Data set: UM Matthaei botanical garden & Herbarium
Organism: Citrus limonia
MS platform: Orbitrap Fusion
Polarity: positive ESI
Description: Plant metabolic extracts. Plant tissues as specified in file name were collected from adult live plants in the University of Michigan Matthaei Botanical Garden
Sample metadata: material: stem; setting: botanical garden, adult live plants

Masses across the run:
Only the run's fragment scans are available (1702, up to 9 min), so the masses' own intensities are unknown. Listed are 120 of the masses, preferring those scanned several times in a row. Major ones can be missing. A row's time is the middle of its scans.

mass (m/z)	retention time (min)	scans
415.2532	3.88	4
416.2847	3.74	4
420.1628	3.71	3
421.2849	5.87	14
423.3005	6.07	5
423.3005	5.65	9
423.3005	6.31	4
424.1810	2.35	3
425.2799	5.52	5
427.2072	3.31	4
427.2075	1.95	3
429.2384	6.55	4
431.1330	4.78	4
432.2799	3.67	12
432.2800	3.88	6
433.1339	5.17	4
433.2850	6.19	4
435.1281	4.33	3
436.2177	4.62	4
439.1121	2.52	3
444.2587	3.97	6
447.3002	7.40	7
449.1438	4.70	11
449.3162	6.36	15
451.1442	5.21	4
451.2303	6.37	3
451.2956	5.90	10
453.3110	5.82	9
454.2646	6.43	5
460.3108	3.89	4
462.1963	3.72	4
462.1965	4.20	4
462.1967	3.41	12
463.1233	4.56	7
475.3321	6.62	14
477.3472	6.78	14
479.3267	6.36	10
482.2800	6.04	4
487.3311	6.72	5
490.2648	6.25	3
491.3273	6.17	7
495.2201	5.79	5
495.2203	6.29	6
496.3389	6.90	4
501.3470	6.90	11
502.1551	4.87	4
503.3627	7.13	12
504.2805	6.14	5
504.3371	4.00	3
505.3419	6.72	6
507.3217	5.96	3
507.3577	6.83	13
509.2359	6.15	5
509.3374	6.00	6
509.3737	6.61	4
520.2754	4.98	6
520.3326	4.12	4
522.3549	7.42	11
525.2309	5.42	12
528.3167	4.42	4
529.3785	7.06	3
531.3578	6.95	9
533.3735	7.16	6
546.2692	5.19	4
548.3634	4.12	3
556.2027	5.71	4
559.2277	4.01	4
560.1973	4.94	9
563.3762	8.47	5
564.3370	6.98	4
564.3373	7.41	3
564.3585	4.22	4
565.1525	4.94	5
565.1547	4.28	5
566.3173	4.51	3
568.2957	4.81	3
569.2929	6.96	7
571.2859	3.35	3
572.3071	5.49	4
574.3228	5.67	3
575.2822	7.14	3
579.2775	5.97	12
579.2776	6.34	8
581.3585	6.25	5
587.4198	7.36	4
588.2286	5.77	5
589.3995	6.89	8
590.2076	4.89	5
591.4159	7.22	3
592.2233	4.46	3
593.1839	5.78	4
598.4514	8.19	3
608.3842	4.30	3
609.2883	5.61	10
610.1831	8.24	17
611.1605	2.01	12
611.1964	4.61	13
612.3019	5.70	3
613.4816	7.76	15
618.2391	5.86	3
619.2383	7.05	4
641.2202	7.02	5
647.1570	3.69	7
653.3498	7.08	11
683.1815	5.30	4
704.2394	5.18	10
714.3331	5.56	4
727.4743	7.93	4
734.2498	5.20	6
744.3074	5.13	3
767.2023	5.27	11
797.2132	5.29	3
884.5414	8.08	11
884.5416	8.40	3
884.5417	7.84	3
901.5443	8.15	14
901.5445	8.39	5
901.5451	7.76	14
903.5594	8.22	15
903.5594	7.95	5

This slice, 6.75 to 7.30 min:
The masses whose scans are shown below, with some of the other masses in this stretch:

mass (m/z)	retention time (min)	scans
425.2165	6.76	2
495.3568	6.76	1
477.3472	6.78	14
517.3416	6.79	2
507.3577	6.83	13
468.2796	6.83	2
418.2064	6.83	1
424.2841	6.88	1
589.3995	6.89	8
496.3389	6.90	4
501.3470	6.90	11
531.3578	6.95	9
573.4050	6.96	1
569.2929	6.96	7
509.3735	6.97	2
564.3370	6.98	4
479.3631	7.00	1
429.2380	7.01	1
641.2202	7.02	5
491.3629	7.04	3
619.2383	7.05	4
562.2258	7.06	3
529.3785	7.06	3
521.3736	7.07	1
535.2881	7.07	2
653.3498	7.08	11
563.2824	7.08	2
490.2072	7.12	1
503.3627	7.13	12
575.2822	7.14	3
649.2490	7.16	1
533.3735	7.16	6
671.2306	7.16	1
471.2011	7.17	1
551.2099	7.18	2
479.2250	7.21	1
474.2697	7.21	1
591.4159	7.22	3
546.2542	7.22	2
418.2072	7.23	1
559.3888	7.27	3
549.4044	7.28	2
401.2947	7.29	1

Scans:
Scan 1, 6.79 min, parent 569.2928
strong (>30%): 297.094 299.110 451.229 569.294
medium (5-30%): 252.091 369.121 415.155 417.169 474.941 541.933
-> Ion C27H46NaO11+, likely [M+Na]+ of C27H46O11; structure open. A better scan would help confirm this.
Fragment ions:
  297.094: C12H18NaO7+
  299.110: C12H20NaO7+
  569.294: precursor

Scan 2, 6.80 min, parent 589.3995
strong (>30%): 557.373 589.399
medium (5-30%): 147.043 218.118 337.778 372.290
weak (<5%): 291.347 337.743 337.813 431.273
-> Tentative composition C37H53N2O4+.
Fragment ions:
  147.043: C9H7O2+
  218.118: C13H16NO2+
  372.290: C24H38NO2+
  557.373: C36H49N2O3+ (loss of CH4O)
  589.399: precursor

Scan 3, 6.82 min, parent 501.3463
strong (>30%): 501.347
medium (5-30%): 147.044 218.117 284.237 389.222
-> Formula candidates: C33H45N2O2+ 0.42. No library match.

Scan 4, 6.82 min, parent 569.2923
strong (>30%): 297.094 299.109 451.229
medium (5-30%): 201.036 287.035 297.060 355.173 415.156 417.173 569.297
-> Tentative composition C27H46NaO11+. A better scan would help confirm this.

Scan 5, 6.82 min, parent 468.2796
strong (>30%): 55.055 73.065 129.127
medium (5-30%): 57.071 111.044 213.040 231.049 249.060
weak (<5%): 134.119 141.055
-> Tentative composition C21H42NO10+.
Fragment ions:
  55.055: C4H7+
  57.071: C4H9+
  73.065: C4H9O+
  111.044: C6H7O2+
  129.127: C8H17O+
  141.055: C7H9O3+
  213.040: C9H9O6+
  231.049: C9H11O7+
  249.060: C9H13O8+

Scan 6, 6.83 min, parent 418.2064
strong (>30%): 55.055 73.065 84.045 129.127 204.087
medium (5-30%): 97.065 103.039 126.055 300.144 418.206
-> Tentative composition C19H32NO9+.
Fragment ions:
  55.055: C4H7+
  73.065: C4H9O+
  84.045: C4H6NO+
  97.065: C6H9O+
  103.039: C4H7O3+
  126.055: C6H8NO2+
  129.127: C8H17O+
  204.087: C8H14NO5+
  300.144: C14H22NO6+
  418.206: precursor

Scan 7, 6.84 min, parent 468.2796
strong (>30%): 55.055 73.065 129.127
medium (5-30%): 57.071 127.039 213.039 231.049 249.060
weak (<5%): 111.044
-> Tentative composition C21H42NO10+.
Fragment ions:
  55.055: C4H7+
  57.071: C4H9+
  73.065: C4H9O+
  111.044: C6H7O2+
  127.039: C6H7O3+
  129.127: C8H17O+
  213.039: C9H9O6+
  249.060: C9H13O8+

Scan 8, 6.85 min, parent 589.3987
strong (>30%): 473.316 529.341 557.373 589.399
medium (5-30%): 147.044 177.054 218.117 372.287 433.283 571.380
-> Tentative composition C37H53N2O4+.
Fragment ions:
  147.044: C9H7O2+
  177.054: C10H9O3+
  473.316: C31H41N2O2+
  529.341: C34H45N2O3+ (loss of C3H8O)
  557.373: C36H49N2O3+ (loss of CH4O)
  589.399: precursor

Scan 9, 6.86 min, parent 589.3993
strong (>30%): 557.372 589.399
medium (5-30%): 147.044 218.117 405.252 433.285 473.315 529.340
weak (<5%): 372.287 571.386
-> Tentative composition C37H53N2O4+.
Fragment ions:
  147.044: C9H7O2+
  218.117: C13H16NO2+
  433.285: C28H37N2O2+
  557.372: C36H49N2O3+ (loss of CH4O)
  589.399: precursor

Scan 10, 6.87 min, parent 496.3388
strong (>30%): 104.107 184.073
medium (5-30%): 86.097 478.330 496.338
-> [M+H]+ of LPC 16:0, C24H50NO7P (rule-based lipid annotation).
Fragment ions:
  86.097: C5H12N+
  104.107: C5H14NO+
  184.073: C5H15NO4P+
  478.330: C24H49NO6P+ (loss of H2O)
  496.338: precursor

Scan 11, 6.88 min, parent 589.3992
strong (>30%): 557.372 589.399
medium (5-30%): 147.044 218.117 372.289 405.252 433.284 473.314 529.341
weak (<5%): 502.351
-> Tentative composition C37H53N2O4+.
Fragment ions:
  147.044: C9H7O2+
  218.117: C13H16NO2+
  372.289: C24H38NO2+
  433.284: C28H37N2O2+
  557.372: C36H49N2O3+ (loss of CH4O)
  589.399: precursor

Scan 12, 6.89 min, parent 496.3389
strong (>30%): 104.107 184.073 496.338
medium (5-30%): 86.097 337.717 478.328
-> Fragments are those of a lysophosphatidylcholine. Mass fits LPC 16:0, C24H50NO7P, as [M+H]+.
Fragment ions:
  86.097: C5H12N+
  104.107: C5H14NO+
  184.073: C5H15NO4P+
  478.328: C24H49NO6P+ (loss of H2O)
  496.338: precursor

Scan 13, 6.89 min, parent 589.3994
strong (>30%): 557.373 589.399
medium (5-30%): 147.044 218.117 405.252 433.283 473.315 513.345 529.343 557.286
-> Tentative composition C37H53N2O4+.
Fragment ions:
  147.044: C9H7O2+
  218.117: C13H16NO2+
  529.343: C34H45N2O3+ (loss of C3H8O)
  557.373: C36H49N2O3+ (loss of CH4O)
  589.399: precursor

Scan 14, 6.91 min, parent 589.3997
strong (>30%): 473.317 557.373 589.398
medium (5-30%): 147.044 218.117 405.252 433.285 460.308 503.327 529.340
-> Tentative composition C37H53N2O4+.
Fragment ions:
  147.044: C9H7O2+
  218.117: C13H16NO2+
  433.285: C28H37N2O2+
  473.317: C31H41N2O2+
  503.327: C32H43N2O3+ (loss of C5H10O)
  557.373: C36H49N2O3+ (loss of CH4O)
  589.398: precursor

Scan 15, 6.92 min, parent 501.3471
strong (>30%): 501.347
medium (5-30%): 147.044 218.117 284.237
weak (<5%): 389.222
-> Formula candidates: C33H45N2O2+ 0.82. Top candidate: [M+H]+ of C33H44N2O2. Under C33H45N2O2+: assigned product ions: 389.222 C25H29N2O2+, 284.237 C20H30N+, 218.117 C13H16NO2+, 147.044 C9H7O2+. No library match.

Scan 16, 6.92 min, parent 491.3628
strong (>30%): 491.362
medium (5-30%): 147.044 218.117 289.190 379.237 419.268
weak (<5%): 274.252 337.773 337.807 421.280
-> Tentative composition C32H47N2O2+.

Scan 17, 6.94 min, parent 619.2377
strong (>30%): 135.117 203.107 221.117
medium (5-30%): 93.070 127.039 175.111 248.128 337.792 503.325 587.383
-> Small ions: 135.117 C10H15+, 127.039 C6H7O3+, 93.070 C7H9+. No formula scored well. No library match.

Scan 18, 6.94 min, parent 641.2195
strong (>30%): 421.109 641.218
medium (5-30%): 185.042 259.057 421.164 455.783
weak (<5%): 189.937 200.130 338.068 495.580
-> Tentative composition C31H38NaO13+. This ion alone may not settle the call.

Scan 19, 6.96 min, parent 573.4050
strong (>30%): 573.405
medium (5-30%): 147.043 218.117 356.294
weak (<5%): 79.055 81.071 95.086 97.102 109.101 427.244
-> Small ions: 109.101 C8H13+, 95.086 C7H11+, 79.055 C6H7+. No formula scored well. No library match.

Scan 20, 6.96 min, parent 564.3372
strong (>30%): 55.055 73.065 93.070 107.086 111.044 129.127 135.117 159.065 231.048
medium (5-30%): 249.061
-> Comes out with scan 1, and the two masses fit one molecule, C27H46O11, as [M+Na]+ there and [M+NH4]+ here. So this ion is probably C27H50NO11+.
Fragment ions:
  55.055: C4H7+
  73.065: C4H9O+
  93.070: C7H9+
  107.086: C8H11+
  111.044: C6H7O2+
  129.127: C8H17O+
  135.117: C10H15+
  159.065: C7H11O4+
  249.061: C9H13O8+

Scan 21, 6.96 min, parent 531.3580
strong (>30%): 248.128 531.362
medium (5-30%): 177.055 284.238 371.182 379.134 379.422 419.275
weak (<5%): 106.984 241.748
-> Formula candidates: C34H47N2O3+ 0.35. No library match.

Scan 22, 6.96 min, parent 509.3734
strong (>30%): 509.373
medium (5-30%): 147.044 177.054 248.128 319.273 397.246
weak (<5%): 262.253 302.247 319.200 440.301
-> Tentative composition C32H49N2O3+. A better scan would help confirm this.
Fragment ions:
  147.044: C9H7O2+
  177.054: C10H9O3+
  248.128: C14H18NO3+
  262.253: C18H32N+
  302.247: C20H32NO+
  509.373: precursor

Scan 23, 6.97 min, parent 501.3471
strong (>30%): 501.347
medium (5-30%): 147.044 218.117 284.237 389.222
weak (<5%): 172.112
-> Formula candidates: C33H45N2O2+ 0.42. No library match.

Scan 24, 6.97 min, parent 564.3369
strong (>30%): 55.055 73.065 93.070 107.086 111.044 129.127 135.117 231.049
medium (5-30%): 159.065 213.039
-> Elutes with scan 1, and the two masses fit one molecule, C27H46O11, as [M+Na]+ there and [M+NH4]+ here. The ion is then C27H50NO11+.
Fragment ions:
  55.055: C4H7+
  73.065: C4H9O+
  93.070: C7H9+
  107.086: C8H11+
  111.044: C6H7O2+
  129.127: C8H17O+
  135.117: C10H15+
  159.065: C7H11O4+
  213.039: C9H9O6+

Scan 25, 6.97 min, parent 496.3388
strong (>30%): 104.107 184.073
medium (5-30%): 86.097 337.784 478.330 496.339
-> lysophosphatidylcholine; LPC 16:0; C24H50NO7P; [M+H]+.
Fragment ions:
  86.097: C5H12N+
  104.107: C5H14NO+
  184.073: C5H15NO4P+
  478.330: C24H49NO6P+ (loss of H2O)
  496.339: precursor

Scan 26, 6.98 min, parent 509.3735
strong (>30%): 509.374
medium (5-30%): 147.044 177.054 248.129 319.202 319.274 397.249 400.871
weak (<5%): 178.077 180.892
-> Tentative composition C32H49N2O3+.
Fragment ions:
  147.044: C9H7O2+
  177.054: C10H9O3+
  319.202: C18H27N2O3+
  319.274: C20H35N2O+
  397.249: C24H33N2O3+
  509.374: precursor

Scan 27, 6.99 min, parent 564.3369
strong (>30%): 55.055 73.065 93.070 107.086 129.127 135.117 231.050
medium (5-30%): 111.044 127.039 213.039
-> This mass peaks at the same time as that of scan 1, and together they fit one molecule, C27H46O11, as [M+Na]+ there and [M+NH4]+ here. So this ion is probably C27H50NO11+.
Fragment ions:
  55.055: C4H7+
  73.065: C4H9O+
  93.070: C7H9+
  107.086: C8H11+
  111.044: C6H7O2+
  127.039: C6H7O3+
  129.127: C8H17O+
  135.117: C10H15+
  213.039: C9H9O6+
  231.050: C9H11O7+

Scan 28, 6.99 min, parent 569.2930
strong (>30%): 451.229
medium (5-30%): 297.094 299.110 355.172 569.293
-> Formula candidates: C27H46NaO11+ 0.58; C33H45O6S+ 0.41. Top candidate: [M+Na]+ of C27H46O11. Under C27H46NaO11+: fragments: 451.229 C22H36NaO8+, 355.172 C16H28NaO7+, 299.110 C12H20NaO7+, 297.094 C12H18NaO7+. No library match.

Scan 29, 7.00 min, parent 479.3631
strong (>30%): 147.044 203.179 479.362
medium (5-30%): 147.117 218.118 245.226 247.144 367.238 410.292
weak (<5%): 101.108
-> Formula candidates: C31H47N2O2+ 0.73. Top candidate: [M+H]+ of C31H46N2O2. Under C31H47N2O2+: fragment formulas: 367.238 C23H31N2O2+, 247.144 C14H19N2O2+, 245.226 C18H29+, 218.118 C13H16NO2+, 203.179 C15H23+, 147.117 C11H15+, 147.044 C9H7O2+, 101.108 C5H13N2+. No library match.

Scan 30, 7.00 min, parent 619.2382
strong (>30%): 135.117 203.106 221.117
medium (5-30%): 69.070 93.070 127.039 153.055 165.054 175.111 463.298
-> Small ions: 153.055 C8H9O3+, 135.117 C10H15+, 127.039 C6H7O3+, 93.070 C7H9+, 69.070 C5H9+. No formula scored well. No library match.

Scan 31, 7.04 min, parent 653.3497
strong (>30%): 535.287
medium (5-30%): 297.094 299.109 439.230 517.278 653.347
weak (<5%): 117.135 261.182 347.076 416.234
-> No formula scored well. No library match.

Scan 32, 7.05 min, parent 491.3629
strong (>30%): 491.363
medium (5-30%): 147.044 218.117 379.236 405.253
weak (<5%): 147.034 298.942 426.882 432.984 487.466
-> Tentative composition C32H47N2O2+. This ion alone may not settle the call.
Fragment ions:
  147.044: C9H7O2+
  218.117: C13H16NO2+
  405.253: C26H33N2O2+ (loss of C6H14)
  491.363: precursor

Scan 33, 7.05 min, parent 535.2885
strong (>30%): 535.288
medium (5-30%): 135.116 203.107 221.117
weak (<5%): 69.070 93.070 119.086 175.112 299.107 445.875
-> Small ions: 119.086 C9H11+, 93.070 C7H9+, 69.070 C5H9+. No formula scored well. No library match.

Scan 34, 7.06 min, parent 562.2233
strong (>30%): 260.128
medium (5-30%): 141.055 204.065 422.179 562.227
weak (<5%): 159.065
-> Small ions: 141.055 C7H9O3+. Formula candidates: C23H36N3O13+ 0.23. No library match.

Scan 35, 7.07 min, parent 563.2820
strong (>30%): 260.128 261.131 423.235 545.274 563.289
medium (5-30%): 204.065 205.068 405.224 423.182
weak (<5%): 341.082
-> No formula scored well. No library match.

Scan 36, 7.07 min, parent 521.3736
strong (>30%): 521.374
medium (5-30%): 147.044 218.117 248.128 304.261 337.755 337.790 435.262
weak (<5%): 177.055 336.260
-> Tentative composition C33H49N2O3+. This ion alone may not settle the call.

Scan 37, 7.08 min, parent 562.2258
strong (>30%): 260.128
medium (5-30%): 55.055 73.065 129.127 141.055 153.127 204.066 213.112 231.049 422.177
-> Small ions: 153.127 C10H17O+, 141.055 C7H9O3+, 129.127 C8H17O+, 73.065 C4H9O+. Formula candidates: C26H37NNaO11+ 0.45; C21H41NO14P+ 0.37; C28H36NO11+ 0.10. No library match.

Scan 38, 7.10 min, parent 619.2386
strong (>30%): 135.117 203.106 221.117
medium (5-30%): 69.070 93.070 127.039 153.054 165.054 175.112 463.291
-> Small ions: 135.117 C10H15+, 127.039 C6H7O3+, 93.070 C7H9+, 69.070 C5H9+. No formula scored well. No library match.

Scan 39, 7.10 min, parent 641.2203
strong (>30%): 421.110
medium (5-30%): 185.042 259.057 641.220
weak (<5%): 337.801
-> Formula candidates: C31H38NaO13+ 0.54. Top candidate: [M+Na]+ of C31H38O13. Under C31H38NaO13+: assigned ions: 421.110 C18H22NaO10+, 259.057 C12H12NaO5+, 185.042 C6H10NaO5+. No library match.

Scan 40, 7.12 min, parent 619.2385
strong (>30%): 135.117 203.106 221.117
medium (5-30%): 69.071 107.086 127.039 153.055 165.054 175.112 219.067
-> Small ions: 153.055 C8H9O3+, 135.117 C10H15+, 127.039 C6H7O3+, 107.086 C8H11+. No formula scored well. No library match.

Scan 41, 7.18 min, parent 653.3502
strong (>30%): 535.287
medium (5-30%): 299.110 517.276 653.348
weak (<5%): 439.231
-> Formula candidates: C32H54NaO12+ 0.78. Top candidate: [M+Na]+ of C32H54O12. Under C32H54NaO12+: assigned product ions: 535.287 C27H44NaO9+, 517.276 C27H42NaO8+, 439.231 C21H36NaO8+, 299.110 C12H20NaO7+. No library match.

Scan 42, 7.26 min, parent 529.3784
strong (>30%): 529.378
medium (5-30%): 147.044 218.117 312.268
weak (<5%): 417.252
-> Tentative composition C35H49N2O2+.
Fragment ions:
  147.044: C9H7O2+
  218.117: C13H16NO2+
  312.268: C22H34N+
  529.378: precursor

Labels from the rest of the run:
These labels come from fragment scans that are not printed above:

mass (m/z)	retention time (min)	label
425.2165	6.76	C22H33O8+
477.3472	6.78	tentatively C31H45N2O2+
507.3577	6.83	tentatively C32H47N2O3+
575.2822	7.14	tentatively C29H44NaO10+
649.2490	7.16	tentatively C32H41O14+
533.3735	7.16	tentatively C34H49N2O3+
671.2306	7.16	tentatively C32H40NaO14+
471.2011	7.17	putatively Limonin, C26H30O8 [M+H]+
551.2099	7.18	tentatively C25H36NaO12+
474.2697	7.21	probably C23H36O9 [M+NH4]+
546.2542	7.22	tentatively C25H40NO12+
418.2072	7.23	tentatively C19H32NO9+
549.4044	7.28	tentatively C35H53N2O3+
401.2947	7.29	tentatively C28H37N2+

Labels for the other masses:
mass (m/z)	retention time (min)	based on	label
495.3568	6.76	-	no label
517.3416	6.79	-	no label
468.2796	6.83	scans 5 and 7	tentatively C21H42NO10+
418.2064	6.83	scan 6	tentatively C19H32NO9+
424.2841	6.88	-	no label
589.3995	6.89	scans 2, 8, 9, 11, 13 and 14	tentatively C37H53N2O4+
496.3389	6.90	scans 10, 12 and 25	LPC 16:0, C24H50NO7P [M+H]+
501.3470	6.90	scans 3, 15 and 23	no label
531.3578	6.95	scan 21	no label
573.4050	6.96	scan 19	no label
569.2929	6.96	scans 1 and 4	probably C27H46O11 [M+Na]+
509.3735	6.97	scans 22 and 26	tentatively C32H49N2O3+
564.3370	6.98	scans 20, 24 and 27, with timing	probably [M+NH4]+ of the molecule that gives 569.2929 (C27H46O11)
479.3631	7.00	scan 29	no label
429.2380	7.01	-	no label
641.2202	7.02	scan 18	tentatively C31H38NaO13+
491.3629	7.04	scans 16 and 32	tentatively C32H47N2O2+
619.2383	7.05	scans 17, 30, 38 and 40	no label
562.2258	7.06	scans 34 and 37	no label
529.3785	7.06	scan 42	tentatively C35H49N2O2+
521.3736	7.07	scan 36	tentatively C33H49N2O3+
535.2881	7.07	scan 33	no label
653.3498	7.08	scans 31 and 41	no label
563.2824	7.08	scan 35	no label
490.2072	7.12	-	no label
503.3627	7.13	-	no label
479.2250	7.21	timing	probably [M+Na]+ of the molecule that gives 474.2697 (C23H36O9)
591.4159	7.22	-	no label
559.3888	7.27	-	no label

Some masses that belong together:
- At 6.96 min, 2 masses probably come from one molecule, C27H46O11: 569.2929 [M+Na]+ and 564.3370 [M+NH4]+.
- At 7.21 min, 2 masses probably come from one molecule, C23H36O9: 474.2697 [M+NH4]+ and 479.2250 [M+Na]+.